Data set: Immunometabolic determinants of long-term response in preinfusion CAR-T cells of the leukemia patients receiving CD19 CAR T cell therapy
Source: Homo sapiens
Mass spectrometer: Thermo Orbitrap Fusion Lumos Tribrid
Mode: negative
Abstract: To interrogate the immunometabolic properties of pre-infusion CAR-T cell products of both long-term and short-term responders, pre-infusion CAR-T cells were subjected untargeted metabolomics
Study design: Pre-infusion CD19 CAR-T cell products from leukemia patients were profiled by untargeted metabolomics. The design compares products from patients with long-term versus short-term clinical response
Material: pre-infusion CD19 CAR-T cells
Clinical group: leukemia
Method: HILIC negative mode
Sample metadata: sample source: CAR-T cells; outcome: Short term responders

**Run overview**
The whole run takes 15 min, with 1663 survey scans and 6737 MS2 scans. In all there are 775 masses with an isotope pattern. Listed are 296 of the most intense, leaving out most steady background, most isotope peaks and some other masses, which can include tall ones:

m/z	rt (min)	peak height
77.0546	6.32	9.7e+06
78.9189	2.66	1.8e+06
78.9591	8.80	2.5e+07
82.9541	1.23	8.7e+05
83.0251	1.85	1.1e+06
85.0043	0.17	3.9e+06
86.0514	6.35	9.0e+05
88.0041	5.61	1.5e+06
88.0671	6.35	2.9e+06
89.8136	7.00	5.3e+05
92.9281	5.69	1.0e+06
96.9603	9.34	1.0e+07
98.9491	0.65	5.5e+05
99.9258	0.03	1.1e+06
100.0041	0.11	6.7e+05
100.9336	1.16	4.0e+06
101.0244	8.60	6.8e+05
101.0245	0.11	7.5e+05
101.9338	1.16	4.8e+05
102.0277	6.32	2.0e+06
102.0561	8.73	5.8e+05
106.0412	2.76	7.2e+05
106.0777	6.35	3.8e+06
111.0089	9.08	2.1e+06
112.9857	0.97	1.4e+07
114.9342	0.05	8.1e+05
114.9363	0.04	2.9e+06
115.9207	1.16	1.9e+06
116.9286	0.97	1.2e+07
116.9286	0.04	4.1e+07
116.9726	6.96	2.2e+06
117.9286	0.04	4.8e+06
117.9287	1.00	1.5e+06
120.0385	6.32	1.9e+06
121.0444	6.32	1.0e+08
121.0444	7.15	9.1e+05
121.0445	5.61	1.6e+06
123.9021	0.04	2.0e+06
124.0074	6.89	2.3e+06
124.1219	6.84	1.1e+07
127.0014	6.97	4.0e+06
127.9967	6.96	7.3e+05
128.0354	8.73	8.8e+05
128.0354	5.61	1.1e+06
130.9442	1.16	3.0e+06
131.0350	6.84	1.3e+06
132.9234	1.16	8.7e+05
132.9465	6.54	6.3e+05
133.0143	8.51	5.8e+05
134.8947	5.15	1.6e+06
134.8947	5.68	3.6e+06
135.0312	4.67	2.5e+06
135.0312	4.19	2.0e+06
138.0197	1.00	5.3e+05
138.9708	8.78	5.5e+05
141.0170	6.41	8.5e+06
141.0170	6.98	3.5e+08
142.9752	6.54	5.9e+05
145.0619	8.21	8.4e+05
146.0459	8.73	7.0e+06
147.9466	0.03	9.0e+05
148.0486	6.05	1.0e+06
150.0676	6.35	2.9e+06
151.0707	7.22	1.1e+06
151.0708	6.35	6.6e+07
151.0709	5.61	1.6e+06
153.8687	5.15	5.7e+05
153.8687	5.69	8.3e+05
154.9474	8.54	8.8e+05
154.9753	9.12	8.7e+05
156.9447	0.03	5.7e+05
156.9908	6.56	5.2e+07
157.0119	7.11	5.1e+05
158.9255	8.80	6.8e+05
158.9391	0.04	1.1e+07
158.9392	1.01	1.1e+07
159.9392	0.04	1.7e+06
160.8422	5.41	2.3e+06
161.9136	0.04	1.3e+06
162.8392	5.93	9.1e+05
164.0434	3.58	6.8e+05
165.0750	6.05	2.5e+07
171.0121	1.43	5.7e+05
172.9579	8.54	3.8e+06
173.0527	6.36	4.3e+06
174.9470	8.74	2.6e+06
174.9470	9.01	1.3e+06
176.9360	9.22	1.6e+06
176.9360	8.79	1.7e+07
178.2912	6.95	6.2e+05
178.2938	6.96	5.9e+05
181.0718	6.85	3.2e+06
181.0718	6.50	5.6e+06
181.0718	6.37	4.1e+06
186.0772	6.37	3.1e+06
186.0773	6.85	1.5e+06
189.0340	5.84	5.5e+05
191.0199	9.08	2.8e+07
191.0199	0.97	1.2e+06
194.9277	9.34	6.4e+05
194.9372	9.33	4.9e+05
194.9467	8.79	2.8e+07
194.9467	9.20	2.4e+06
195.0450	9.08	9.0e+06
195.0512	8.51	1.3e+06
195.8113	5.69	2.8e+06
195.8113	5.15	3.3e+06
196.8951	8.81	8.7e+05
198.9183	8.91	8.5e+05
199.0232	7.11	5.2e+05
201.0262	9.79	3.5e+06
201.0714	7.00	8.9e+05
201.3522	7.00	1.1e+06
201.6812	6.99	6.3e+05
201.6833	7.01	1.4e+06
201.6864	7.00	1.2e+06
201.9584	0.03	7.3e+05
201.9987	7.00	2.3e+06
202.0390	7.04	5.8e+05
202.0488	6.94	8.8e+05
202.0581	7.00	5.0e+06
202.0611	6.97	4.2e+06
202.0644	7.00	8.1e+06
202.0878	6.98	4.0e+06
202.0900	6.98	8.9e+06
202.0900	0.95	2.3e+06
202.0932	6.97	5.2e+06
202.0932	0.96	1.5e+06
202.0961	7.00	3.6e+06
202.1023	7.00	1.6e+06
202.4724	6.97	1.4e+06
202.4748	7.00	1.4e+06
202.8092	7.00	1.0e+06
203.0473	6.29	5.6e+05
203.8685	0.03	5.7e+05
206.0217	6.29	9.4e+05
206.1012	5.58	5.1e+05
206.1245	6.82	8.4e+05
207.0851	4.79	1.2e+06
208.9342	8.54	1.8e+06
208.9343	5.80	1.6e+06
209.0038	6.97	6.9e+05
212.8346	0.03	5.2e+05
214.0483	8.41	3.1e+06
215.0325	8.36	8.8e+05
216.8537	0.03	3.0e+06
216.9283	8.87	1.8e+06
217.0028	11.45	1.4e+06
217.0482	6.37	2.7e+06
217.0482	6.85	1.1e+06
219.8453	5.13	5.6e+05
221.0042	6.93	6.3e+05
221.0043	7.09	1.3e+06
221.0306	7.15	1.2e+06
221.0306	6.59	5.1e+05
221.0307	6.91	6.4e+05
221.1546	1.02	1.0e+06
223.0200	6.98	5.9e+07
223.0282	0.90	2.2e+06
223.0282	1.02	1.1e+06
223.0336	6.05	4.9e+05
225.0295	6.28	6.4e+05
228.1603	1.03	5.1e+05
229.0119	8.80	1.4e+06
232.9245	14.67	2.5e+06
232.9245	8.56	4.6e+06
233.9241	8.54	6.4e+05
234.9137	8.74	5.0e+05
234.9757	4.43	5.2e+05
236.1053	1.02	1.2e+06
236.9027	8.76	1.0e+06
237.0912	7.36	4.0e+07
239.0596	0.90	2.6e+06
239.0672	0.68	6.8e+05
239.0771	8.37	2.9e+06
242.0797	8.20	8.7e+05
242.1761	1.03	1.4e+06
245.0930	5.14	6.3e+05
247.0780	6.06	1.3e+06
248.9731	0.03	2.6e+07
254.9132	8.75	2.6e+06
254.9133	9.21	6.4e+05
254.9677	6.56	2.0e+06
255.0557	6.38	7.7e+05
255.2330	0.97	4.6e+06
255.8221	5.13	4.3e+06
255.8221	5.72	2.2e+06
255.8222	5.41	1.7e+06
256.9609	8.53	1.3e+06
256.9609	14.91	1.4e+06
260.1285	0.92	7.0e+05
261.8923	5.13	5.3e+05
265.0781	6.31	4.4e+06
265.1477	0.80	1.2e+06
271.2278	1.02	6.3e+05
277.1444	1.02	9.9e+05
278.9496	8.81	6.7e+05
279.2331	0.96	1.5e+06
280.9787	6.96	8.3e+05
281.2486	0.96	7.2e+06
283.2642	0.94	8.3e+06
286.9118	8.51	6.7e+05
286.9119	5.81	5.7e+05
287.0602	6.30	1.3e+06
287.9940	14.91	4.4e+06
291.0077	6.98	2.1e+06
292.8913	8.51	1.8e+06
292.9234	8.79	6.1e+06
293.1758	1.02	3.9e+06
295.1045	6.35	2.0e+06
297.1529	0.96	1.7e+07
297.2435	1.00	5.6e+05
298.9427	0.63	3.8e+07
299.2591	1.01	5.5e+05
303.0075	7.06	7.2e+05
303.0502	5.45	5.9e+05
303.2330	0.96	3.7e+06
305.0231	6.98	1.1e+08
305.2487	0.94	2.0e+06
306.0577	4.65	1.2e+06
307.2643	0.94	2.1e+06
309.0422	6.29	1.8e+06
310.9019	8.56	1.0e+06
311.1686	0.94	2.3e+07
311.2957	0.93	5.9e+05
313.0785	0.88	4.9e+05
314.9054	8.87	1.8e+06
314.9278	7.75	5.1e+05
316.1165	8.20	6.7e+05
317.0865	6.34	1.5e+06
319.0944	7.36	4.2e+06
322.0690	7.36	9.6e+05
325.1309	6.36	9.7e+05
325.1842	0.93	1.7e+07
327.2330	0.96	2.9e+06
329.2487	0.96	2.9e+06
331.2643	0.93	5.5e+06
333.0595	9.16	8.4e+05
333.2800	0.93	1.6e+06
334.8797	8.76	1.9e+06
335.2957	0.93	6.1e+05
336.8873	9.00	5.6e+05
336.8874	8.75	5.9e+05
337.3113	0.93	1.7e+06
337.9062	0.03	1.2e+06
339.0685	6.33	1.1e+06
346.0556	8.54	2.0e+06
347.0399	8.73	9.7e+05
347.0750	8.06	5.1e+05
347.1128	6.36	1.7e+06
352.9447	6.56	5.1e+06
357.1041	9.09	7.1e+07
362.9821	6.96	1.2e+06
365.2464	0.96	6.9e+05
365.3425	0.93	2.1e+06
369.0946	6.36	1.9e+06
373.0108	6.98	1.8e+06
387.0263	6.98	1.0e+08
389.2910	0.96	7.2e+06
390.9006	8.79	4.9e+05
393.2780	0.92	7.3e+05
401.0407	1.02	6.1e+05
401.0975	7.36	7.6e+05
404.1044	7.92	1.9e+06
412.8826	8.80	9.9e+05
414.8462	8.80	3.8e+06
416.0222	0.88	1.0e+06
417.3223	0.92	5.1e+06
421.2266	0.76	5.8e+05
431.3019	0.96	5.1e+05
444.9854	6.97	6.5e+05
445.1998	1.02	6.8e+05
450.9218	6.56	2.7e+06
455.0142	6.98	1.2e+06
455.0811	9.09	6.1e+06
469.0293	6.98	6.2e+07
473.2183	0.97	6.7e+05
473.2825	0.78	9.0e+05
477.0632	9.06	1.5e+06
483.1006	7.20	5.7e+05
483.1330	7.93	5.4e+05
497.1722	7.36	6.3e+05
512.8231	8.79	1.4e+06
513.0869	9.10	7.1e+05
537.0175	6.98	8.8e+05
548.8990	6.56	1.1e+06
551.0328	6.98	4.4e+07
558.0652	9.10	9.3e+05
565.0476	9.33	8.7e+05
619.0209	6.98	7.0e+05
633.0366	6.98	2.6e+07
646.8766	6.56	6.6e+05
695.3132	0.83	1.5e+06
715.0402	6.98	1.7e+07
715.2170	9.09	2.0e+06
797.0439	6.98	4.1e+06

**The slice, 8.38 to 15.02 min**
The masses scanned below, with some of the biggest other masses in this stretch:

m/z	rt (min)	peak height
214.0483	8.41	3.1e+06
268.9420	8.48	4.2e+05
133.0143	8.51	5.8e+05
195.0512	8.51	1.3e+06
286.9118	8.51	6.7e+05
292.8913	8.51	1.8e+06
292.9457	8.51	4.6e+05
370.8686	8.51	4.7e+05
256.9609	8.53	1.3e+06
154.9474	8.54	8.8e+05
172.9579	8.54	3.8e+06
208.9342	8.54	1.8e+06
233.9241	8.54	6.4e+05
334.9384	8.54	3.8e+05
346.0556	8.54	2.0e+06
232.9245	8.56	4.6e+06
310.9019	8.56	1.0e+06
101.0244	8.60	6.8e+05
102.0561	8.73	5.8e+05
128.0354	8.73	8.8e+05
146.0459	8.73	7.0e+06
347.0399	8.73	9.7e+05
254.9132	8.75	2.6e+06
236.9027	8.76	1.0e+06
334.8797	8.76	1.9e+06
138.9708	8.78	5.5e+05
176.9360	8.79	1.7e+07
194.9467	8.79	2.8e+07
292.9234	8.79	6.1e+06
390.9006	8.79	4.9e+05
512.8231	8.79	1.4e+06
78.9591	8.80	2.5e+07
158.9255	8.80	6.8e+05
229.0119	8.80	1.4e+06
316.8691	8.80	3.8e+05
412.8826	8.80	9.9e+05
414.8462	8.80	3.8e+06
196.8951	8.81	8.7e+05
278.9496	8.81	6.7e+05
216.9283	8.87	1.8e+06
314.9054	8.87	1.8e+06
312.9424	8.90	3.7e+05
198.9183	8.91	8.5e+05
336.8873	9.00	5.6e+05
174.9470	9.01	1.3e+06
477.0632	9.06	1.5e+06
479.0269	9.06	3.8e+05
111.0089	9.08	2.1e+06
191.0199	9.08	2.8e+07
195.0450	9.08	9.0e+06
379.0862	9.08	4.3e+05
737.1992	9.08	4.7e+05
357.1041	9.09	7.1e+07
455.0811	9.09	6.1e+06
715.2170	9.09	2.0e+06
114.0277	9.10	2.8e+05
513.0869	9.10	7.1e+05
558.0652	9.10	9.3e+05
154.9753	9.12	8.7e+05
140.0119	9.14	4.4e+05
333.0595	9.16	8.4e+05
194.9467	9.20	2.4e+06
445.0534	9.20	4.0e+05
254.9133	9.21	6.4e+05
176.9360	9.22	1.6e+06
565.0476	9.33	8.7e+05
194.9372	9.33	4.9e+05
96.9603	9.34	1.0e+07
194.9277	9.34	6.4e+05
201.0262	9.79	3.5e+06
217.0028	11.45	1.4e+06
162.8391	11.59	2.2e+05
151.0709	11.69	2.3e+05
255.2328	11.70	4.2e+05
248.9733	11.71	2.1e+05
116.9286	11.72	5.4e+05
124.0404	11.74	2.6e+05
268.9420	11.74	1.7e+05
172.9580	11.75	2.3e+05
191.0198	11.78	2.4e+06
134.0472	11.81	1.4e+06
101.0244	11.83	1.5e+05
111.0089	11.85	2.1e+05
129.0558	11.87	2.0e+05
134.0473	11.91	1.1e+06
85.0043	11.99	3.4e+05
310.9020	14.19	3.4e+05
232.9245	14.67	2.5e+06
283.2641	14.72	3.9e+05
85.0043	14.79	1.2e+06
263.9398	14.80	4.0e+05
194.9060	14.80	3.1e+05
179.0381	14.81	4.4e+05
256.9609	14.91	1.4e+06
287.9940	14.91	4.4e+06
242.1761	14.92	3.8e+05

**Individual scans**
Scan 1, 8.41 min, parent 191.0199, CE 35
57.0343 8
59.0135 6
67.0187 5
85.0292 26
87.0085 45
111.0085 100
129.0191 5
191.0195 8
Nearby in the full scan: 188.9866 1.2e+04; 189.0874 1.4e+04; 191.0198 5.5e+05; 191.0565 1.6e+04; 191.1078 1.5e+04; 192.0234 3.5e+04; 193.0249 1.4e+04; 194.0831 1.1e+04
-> C6H8O7, seen as [M-H]-. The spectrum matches Citric acid, C(C(=O)O)C(O)(CC(=O)O)C(=O)O (MSI level 2).

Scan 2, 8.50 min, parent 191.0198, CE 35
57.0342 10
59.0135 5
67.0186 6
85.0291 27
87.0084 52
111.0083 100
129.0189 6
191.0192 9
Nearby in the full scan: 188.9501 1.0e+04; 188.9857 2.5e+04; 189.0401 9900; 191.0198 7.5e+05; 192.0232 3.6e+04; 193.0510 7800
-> Fragment formulas: 111.0083 C5H3O3-, 87.0084 C3H3O3-, 85.0291 C4H5O2-. Citric acid, C6H8O7, [M-H]-, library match (level 2). SMILES O=C(O)CC(O)(CC(=O)O)C(=O)O

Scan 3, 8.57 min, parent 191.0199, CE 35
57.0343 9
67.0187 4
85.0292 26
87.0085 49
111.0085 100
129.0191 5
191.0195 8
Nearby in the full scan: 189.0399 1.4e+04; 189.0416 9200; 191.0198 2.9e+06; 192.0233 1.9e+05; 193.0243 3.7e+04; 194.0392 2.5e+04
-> Fragments: 129.0191 C5H5O4-, 111.0085 C5H3O3-, 87.0085 C3H3O3-, 85.0292 C4H5O2-, 67.0187 C4H3O-, 57.0343 C3H5O-. C6H8O7, seen as [M-H]-. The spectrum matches Citric acid, OC(=O)CC(O)(CC(=O)O)C(=O)O (MSI level 2). A positional isomer or stereoisomer could give the same spectrum.

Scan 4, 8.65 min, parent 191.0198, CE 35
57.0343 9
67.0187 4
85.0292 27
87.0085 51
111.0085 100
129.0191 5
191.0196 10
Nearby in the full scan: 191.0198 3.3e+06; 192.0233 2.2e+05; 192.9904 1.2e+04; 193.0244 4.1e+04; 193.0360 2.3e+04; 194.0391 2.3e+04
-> Peaks explained: 111.0085 C5H3O3-, 87.0085 C3H3O3-. Putatively Citric acid (C6H8O7, [M-H]-): O=C(O)CC(O)(CC(=O)O)C(=O)O

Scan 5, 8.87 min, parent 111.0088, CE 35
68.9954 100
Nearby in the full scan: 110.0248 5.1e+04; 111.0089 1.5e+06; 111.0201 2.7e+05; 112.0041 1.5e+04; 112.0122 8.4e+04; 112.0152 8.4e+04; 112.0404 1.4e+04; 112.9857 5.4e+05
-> This mass peaks at the same time as that of scan 1, whose fragments include this mass, so it may be a piece broken off in the ion source. From this scan alone: Ion formula C5H3O3-; adduct and structure open. A better scan would help confirm this. Much of the strong signal is not assigned to this ion.

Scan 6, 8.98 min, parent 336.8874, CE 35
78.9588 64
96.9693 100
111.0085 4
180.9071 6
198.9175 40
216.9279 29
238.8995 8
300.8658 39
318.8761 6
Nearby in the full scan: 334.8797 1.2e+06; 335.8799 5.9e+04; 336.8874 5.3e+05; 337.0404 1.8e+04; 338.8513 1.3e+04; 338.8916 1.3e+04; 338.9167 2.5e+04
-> Likely inorganic or metal-containing ion. (p = 0.80)

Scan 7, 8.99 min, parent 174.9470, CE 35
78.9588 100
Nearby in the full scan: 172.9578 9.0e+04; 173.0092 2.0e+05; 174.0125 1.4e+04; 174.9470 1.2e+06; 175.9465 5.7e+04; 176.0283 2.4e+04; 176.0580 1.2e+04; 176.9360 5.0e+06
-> Likely inorganic or metal-containing ion. (p = 0.80)

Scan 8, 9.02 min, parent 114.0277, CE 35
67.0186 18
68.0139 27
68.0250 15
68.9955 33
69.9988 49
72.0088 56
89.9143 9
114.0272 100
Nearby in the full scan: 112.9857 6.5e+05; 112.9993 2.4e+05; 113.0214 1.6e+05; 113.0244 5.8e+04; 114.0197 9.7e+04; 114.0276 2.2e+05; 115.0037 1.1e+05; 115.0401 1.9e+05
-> No annotation.

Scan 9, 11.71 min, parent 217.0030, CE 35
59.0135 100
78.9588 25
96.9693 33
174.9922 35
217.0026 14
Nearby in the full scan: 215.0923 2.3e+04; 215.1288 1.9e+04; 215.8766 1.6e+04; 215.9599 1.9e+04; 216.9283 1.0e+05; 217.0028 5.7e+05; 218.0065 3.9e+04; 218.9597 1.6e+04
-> Precursor loses C2H2O to 174.9922. Fragments with one fitting formula: 59.0135 C2H3O2-.

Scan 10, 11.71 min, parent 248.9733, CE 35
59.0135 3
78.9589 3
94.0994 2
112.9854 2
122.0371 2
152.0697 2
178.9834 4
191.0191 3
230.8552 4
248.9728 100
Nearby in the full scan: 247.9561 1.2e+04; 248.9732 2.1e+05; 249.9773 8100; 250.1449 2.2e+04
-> Likely inorganic or metal-containing ion. (p = 0.80)

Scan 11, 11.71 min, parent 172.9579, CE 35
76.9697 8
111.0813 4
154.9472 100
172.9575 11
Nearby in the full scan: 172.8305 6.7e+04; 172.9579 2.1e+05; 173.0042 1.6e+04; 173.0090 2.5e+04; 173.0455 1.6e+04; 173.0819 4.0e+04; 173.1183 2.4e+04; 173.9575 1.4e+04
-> Likely inorganic or metal-containing ion. (p = 0.80)

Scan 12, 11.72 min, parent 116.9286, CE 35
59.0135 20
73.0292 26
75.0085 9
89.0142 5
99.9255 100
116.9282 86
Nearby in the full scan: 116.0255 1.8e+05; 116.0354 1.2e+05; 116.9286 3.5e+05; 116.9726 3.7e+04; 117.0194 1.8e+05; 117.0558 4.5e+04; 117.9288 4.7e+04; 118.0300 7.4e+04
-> Likely inorganic or metal-containing ion. A better scan would help confirm this. (p = 0.78)

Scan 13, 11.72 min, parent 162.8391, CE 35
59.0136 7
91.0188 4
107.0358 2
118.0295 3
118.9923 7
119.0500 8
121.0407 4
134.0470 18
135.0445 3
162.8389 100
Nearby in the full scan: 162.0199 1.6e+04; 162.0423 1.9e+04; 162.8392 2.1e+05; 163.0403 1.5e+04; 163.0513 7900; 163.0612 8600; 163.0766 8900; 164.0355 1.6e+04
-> Not annotated.

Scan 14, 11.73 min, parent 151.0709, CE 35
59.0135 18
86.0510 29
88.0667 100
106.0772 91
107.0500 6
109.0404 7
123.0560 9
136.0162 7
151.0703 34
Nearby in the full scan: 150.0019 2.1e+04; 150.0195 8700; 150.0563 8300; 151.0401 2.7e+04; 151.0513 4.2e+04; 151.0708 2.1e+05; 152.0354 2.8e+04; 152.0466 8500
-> Fragments with one fitting formula: 59.0135 C2H3O2-.

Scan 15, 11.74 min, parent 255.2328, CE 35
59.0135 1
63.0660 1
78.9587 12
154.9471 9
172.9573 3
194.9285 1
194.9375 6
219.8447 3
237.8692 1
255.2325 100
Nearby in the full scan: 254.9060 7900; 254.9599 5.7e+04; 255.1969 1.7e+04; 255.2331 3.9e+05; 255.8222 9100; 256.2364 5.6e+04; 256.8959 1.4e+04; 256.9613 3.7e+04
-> Best ion formula, uncertain: C16H31O2-.

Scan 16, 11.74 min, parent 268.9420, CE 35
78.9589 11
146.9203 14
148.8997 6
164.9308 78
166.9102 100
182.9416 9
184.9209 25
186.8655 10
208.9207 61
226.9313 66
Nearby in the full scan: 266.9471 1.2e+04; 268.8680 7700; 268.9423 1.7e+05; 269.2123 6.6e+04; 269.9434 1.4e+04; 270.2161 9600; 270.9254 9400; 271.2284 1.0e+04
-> Likely inorganic or metal-containing ion. (p = 0.80)

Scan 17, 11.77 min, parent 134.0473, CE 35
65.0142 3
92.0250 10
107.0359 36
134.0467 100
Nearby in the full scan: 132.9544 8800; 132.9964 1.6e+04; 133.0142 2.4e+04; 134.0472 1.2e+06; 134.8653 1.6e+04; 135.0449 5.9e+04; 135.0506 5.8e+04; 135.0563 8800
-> Peaks explained: 107.0359 C4H3N4-, 92.0250 C4H2N3-, 65.0142 C3HN2-. Level 2: Adenine | C5H5N5 | [M-H]- | Nc1ncnc2[nH]cnc12

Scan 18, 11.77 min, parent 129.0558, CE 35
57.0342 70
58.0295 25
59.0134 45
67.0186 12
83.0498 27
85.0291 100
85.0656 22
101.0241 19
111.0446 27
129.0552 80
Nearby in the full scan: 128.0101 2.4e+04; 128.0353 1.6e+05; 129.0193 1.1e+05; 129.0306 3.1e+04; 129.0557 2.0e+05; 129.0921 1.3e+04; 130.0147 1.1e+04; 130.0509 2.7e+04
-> Peaks explained: 111.0446 C6H7O2-, 85.0656 C5H9O-, 85.0291 C4H5O2-, 83.0498 C5H7O-, 59.0134 C2H3O2-, 57.0342 C3H5O-. Ion formula C6H9O3-; adduct and structure open. (p = 1.00)

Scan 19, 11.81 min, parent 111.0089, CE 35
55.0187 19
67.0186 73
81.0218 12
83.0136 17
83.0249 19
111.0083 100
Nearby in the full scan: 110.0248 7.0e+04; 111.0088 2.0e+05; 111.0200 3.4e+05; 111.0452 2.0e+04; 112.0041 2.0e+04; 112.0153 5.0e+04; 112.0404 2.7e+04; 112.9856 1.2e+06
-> Fragment formulas: 83.0136 C4H3O2-, 67.0186 C4H3O-, 55.0187 C3H3O-. Likely formula C5H4O3 ([M-H]-, ion C5H3O3-). (p = 0.98).
Structure candidates for C5H4O3 [M-H]-, most likely first:
  5-hydroxyfuran-2-carbaldehyde, O=Cc1ccc(O)o1 0.08
  5-hydroxypyran-2-one, O=c1ccc(O)co1 0.08
  3-hydroxy-2H-pyran-2-one, O=c1occcc1O 0.05
  2-Furoic acid, O=C(O)c1ccco1 0.05
  4-methylideneoxolane-2,3-dione, C=C1COC(=O)C1=O 0.04
  none of these 0.70

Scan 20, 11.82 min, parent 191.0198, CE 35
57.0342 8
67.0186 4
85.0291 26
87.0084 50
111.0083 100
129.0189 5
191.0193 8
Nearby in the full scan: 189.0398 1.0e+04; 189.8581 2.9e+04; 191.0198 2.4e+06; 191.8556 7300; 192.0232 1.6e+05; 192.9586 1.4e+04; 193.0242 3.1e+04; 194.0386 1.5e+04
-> [M-H]- of Citric acid (C6H8O7); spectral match. C(=O)(O)CC(O)(CC(=O)O)C(=O)O

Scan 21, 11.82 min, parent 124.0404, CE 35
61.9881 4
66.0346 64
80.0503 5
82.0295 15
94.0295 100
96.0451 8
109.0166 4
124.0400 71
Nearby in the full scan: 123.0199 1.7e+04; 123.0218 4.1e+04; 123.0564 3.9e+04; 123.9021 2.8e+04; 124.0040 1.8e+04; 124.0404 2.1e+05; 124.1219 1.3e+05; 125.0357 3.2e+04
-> Peaks explained: 94.0295 C5H4NO-, 82.0295 C4H4NO-, 66.0346 C4H4N-. Ion formula C6H6NO2-; adduct and structure open. (p = 1.00) Likely class: Organooxygen compounds.

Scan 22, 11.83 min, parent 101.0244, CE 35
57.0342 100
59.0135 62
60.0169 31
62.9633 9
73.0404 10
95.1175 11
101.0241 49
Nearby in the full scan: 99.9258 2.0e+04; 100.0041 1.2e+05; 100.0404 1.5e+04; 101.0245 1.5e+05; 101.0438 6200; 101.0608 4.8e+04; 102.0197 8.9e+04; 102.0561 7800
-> Ion formula C4H5O3-; adduct and structure open. (p = 1.00)

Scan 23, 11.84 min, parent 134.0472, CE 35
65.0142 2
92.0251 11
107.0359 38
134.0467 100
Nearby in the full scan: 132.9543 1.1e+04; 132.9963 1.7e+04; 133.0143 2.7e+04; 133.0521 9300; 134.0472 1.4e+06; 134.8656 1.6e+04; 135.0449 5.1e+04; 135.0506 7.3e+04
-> Level 2: Adenine | C5H5N5 | [M-H]- | Nc1ncnc2[nH]cnc12

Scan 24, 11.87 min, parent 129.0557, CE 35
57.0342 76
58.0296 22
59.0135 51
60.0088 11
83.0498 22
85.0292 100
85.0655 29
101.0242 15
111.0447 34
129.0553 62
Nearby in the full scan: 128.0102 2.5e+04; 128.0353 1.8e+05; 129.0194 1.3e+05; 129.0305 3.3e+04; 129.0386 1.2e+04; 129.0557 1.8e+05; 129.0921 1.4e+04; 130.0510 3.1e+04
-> Ion formula C6H9O3-; adduct and structure open. (p = 1.00)

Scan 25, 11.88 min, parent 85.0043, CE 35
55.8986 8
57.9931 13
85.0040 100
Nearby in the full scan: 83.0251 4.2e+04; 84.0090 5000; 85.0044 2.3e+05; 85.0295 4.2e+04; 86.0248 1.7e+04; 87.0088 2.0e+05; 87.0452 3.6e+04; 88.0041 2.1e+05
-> Likely formula C2H2N2O2 ([M-H]-, ion C2HN2O2-). (p = 0.91)

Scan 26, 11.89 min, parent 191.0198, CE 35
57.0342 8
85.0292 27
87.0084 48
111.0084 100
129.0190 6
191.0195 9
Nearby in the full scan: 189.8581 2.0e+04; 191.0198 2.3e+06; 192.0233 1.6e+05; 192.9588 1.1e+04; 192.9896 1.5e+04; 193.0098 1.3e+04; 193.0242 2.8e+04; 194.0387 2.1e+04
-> Fragments: 111.0084 C5H3O3-, 87.0084 C3H3O3-, 85.0292 C4H5O2-. C6H8O7, seen as [M-H]-. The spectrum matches Citric acid, O=C(O)CC(O)(CC(=O)O)C(=O)O (MSI level 2).

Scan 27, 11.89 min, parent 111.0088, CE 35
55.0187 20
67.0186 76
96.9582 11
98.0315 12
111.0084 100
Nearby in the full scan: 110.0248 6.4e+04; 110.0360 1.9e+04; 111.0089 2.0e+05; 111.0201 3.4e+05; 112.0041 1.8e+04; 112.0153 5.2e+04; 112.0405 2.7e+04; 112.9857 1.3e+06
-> Ion formula C5H3O3-; adduct and structure open. Possibly formed in the source. (p = 1.00)

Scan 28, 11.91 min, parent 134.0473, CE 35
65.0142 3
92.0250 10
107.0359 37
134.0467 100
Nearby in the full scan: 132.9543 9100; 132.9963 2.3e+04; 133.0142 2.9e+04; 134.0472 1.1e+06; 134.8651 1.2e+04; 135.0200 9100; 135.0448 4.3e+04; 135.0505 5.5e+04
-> C5H5N5, seen as [M-H]-; assigned to Adenine, Nc1nc[nH]c2ncnc1-2. (p = 0.95).
Structure candidates for C5H5N5 [M-H]-, most likely first:
  Adenine, Nc1nc[nH]c2ncnc1-2 0.95
  none of these 0.05

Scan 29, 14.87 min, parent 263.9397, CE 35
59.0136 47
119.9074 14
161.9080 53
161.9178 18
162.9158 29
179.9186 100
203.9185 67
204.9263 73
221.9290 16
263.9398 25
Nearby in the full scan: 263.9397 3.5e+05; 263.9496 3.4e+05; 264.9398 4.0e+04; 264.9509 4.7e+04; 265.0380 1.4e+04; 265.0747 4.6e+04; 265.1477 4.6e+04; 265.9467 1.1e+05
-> Likely inorganic or metal-containing ion. (p = 0.80)

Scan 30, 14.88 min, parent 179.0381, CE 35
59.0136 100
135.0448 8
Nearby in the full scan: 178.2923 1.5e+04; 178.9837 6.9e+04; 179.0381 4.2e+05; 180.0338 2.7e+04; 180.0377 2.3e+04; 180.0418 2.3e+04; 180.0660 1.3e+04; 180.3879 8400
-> Best ion formula, uncertain: C6H11O4S-. (p = 0.54)

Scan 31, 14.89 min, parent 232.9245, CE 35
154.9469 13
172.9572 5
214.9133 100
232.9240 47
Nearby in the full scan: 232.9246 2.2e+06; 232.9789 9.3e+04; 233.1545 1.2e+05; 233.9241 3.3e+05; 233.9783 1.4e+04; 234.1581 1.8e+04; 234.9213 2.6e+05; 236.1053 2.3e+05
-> Likely inorganic or metal-containing ion. (p = 0.80)

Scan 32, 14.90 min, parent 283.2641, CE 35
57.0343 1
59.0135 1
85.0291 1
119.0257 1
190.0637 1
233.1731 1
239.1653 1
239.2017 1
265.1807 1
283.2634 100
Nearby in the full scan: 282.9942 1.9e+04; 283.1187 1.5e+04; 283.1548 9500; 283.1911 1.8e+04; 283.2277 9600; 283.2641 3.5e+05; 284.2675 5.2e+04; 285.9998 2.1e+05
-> Assigned ions: 239.2017 C15H27O2-, 59.0135 C2H3O2-, 57.0343 C3H5O-. Best ion formula, uncertain: C18H35O2-.

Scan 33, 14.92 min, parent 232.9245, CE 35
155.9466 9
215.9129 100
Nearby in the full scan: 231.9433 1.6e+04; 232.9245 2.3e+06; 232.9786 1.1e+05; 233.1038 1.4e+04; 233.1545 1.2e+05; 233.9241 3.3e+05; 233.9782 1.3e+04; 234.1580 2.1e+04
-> Likely inorganic or metal-containing ion. (p = 0.80)

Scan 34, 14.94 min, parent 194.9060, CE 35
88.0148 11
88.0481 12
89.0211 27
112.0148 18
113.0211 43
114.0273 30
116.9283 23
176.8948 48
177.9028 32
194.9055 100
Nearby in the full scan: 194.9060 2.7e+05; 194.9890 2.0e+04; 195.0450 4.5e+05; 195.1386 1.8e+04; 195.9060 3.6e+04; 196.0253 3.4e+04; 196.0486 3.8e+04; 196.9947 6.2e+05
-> Likely metal adduct ion. (p = 0.85) The spectrum may be mixed.

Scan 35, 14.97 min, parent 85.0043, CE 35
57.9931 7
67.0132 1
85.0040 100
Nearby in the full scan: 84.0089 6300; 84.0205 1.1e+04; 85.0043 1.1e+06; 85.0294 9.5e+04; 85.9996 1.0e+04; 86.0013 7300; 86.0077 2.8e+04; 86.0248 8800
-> Precursor loses HCN to 57.9931. Likely formula C2H2N2O2 ([M-H]-, ion C2HN2O2-). A better scan would help confirm this. (p = 0.86)

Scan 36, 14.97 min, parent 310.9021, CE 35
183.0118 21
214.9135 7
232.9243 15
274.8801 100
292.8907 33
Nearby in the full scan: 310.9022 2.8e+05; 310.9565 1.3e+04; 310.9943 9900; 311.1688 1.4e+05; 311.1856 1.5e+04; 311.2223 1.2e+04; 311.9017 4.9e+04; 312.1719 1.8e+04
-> Precursor loses H2O to 292.8907, 2 H2O to 274.8801.

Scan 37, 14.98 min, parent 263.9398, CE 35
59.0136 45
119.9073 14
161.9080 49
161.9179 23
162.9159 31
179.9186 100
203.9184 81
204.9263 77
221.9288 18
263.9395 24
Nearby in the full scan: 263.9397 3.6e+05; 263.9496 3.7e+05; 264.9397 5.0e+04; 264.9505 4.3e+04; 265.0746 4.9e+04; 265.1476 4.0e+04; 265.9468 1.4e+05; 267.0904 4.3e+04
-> Likely inorganic or metal-containing ion. (p = 0.80) The spectrum may be mixed.

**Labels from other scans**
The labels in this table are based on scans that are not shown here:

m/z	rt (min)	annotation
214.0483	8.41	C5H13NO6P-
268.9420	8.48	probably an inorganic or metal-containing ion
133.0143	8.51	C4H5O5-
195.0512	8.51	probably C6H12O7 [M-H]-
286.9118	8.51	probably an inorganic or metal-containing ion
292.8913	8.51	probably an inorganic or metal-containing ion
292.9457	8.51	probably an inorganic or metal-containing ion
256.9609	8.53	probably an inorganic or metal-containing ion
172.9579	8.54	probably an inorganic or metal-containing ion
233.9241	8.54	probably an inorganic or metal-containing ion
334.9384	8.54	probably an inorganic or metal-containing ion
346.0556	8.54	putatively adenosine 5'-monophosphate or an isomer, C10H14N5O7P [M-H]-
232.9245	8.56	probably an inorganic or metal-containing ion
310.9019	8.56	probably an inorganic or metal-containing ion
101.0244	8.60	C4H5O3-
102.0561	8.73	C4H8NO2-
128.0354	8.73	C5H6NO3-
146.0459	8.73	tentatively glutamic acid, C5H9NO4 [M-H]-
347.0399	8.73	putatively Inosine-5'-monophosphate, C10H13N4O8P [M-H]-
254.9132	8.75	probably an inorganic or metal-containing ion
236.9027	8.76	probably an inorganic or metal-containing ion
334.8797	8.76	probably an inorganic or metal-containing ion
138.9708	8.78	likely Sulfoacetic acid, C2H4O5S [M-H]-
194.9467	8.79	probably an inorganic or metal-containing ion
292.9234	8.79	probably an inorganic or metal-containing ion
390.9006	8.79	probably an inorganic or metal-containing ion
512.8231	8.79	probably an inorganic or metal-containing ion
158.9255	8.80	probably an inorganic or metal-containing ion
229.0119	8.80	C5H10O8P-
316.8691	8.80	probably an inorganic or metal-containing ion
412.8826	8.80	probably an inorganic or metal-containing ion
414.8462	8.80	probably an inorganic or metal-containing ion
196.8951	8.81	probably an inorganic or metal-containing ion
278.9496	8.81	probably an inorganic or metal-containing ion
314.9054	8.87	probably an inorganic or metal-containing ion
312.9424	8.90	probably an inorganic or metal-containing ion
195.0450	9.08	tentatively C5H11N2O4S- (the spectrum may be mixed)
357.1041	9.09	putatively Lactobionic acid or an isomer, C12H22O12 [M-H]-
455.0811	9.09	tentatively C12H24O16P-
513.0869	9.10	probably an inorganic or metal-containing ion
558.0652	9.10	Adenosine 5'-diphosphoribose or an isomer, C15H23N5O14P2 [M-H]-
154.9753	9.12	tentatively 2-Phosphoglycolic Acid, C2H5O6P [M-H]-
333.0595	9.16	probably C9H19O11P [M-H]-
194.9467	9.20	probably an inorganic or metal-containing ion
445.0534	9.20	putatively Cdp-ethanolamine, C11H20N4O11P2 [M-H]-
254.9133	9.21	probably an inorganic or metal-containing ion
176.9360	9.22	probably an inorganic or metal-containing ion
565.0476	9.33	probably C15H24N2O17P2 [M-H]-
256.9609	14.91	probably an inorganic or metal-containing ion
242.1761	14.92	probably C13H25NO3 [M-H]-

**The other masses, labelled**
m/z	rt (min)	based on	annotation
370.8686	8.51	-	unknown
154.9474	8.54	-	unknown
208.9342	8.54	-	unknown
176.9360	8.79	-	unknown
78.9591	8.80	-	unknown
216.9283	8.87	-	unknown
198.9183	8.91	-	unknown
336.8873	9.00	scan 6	probably an inorganic or metal-containing ion
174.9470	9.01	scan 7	probably an inorganic or metal-containing ion
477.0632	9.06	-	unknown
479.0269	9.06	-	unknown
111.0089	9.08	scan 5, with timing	C5H3O3-, probably an in-source fragment of the molecule that gives 191.0199 (putatively Citric acid)
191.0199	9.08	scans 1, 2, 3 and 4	putatively Citric acid, C6H8O7 [M-H]-
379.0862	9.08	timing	probably [M+Na-2H]- of the molecule that gives 357.1041 (putatively Lactobionic acid or an isomer)
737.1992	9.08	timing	probably [2M+Na-2H]- of the molecule that gives 357.1041 (putatively Lactobionic acid or an isomer)
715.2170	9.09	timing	probably [2M-H]- of the molecule that gives 357.1041 (putatively Lactobionic acid or an isomer)
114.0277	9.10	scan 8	unknown
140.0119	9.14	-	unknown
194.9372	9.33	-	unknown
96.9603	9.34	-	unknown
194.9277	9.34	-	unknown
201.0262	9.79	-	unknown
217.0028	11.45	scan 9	unknown
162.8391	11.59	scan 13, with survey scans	probably an isotope peak of 160.8421
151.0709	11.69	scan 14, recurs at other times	unknown (perhaps background, or a peak's tail)
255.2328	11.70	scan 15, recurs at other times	tentatively C16H31O2- (perhaps background, or a peak's tail)
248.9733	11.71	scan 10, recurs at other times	probably an inorganic or metal-containing ion (perhaps background, or a peak's tail)
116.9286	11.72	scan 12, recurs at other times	probably an inorganic or metal-containing ion (perhaps background, or a peak's tail)
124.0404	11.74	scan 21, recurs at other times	C6H6NO2- (perhaps background, or a peak's tail)
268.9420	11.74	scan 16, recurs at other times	probably an inorganic or metal-containing ion (perhaps background, or a peak's tail)
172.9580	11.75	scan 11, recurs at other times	probably an inorganic or metal-containing ion (perhaps background, or a peak's tail)
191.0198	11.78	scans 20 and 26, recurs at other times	putatively Citric acid, C6H8O7 [M-H]- (perhaps background, or a peak's tail)
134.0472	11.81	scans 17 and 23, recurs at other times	putatively Adenine, C5H5N5 [M-H]- (perhaps background, or a peak's tail)
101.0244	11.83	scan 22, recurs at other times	C4H5O3- (perhaps background, or a peak's tail)
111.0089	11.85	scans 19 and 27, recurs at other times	probably C5H4O3 [M-H]- (perhaps background, or a peak's tail)
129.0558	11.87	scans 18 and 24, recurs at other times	C6H9O3- (perhaps background, or a peak's tail)
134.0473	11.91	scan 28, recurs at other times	Adenine, C5H5N5 [M-H]- (perhaps background, or a peak's tail)
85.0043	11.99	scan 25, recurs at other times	probably C2H2N2O2 [M-H]- (perhaps background, or a peak's tail)
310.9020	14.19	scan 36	unknown
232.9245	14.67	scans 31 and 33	probably an inorganic or metal-containing ion
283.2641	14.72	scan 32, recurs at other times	tentatively C18H35O2- (perhaps background, or a peak's tail)
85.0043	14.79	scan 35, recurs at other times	probably C2H2N2O2 [M-H]- (perhaps background, or a peak's tail)
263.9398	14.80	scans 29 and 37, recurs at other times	probably an inorganic or metal-containing ion (perhaps background, or a peak's tail)
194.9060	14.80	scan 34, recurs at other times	probably a metal adduct ion (perhaps background, or a peak's tail)
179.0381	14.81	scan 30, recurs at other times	tentatively C6H11O4S- (perhaps background, or a peak's tail)
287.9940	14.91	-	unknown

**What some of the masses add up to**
- At 9.08 min, 2 masses probably come from one molecule, putatively Citric acid (C6H8O7): 191.0199 [M-H]- and 111.0089 fragment.
- At 9.09 min, 4 masses probably come from one molecule, putatively Lactobionic acid or an isomer (C12H22O12): 357.1041 [M-H]-, 379.0862 [M+Na-2H]-, 715.2170 [2M-H]- and 737.1992 [2M+Na-2H]-.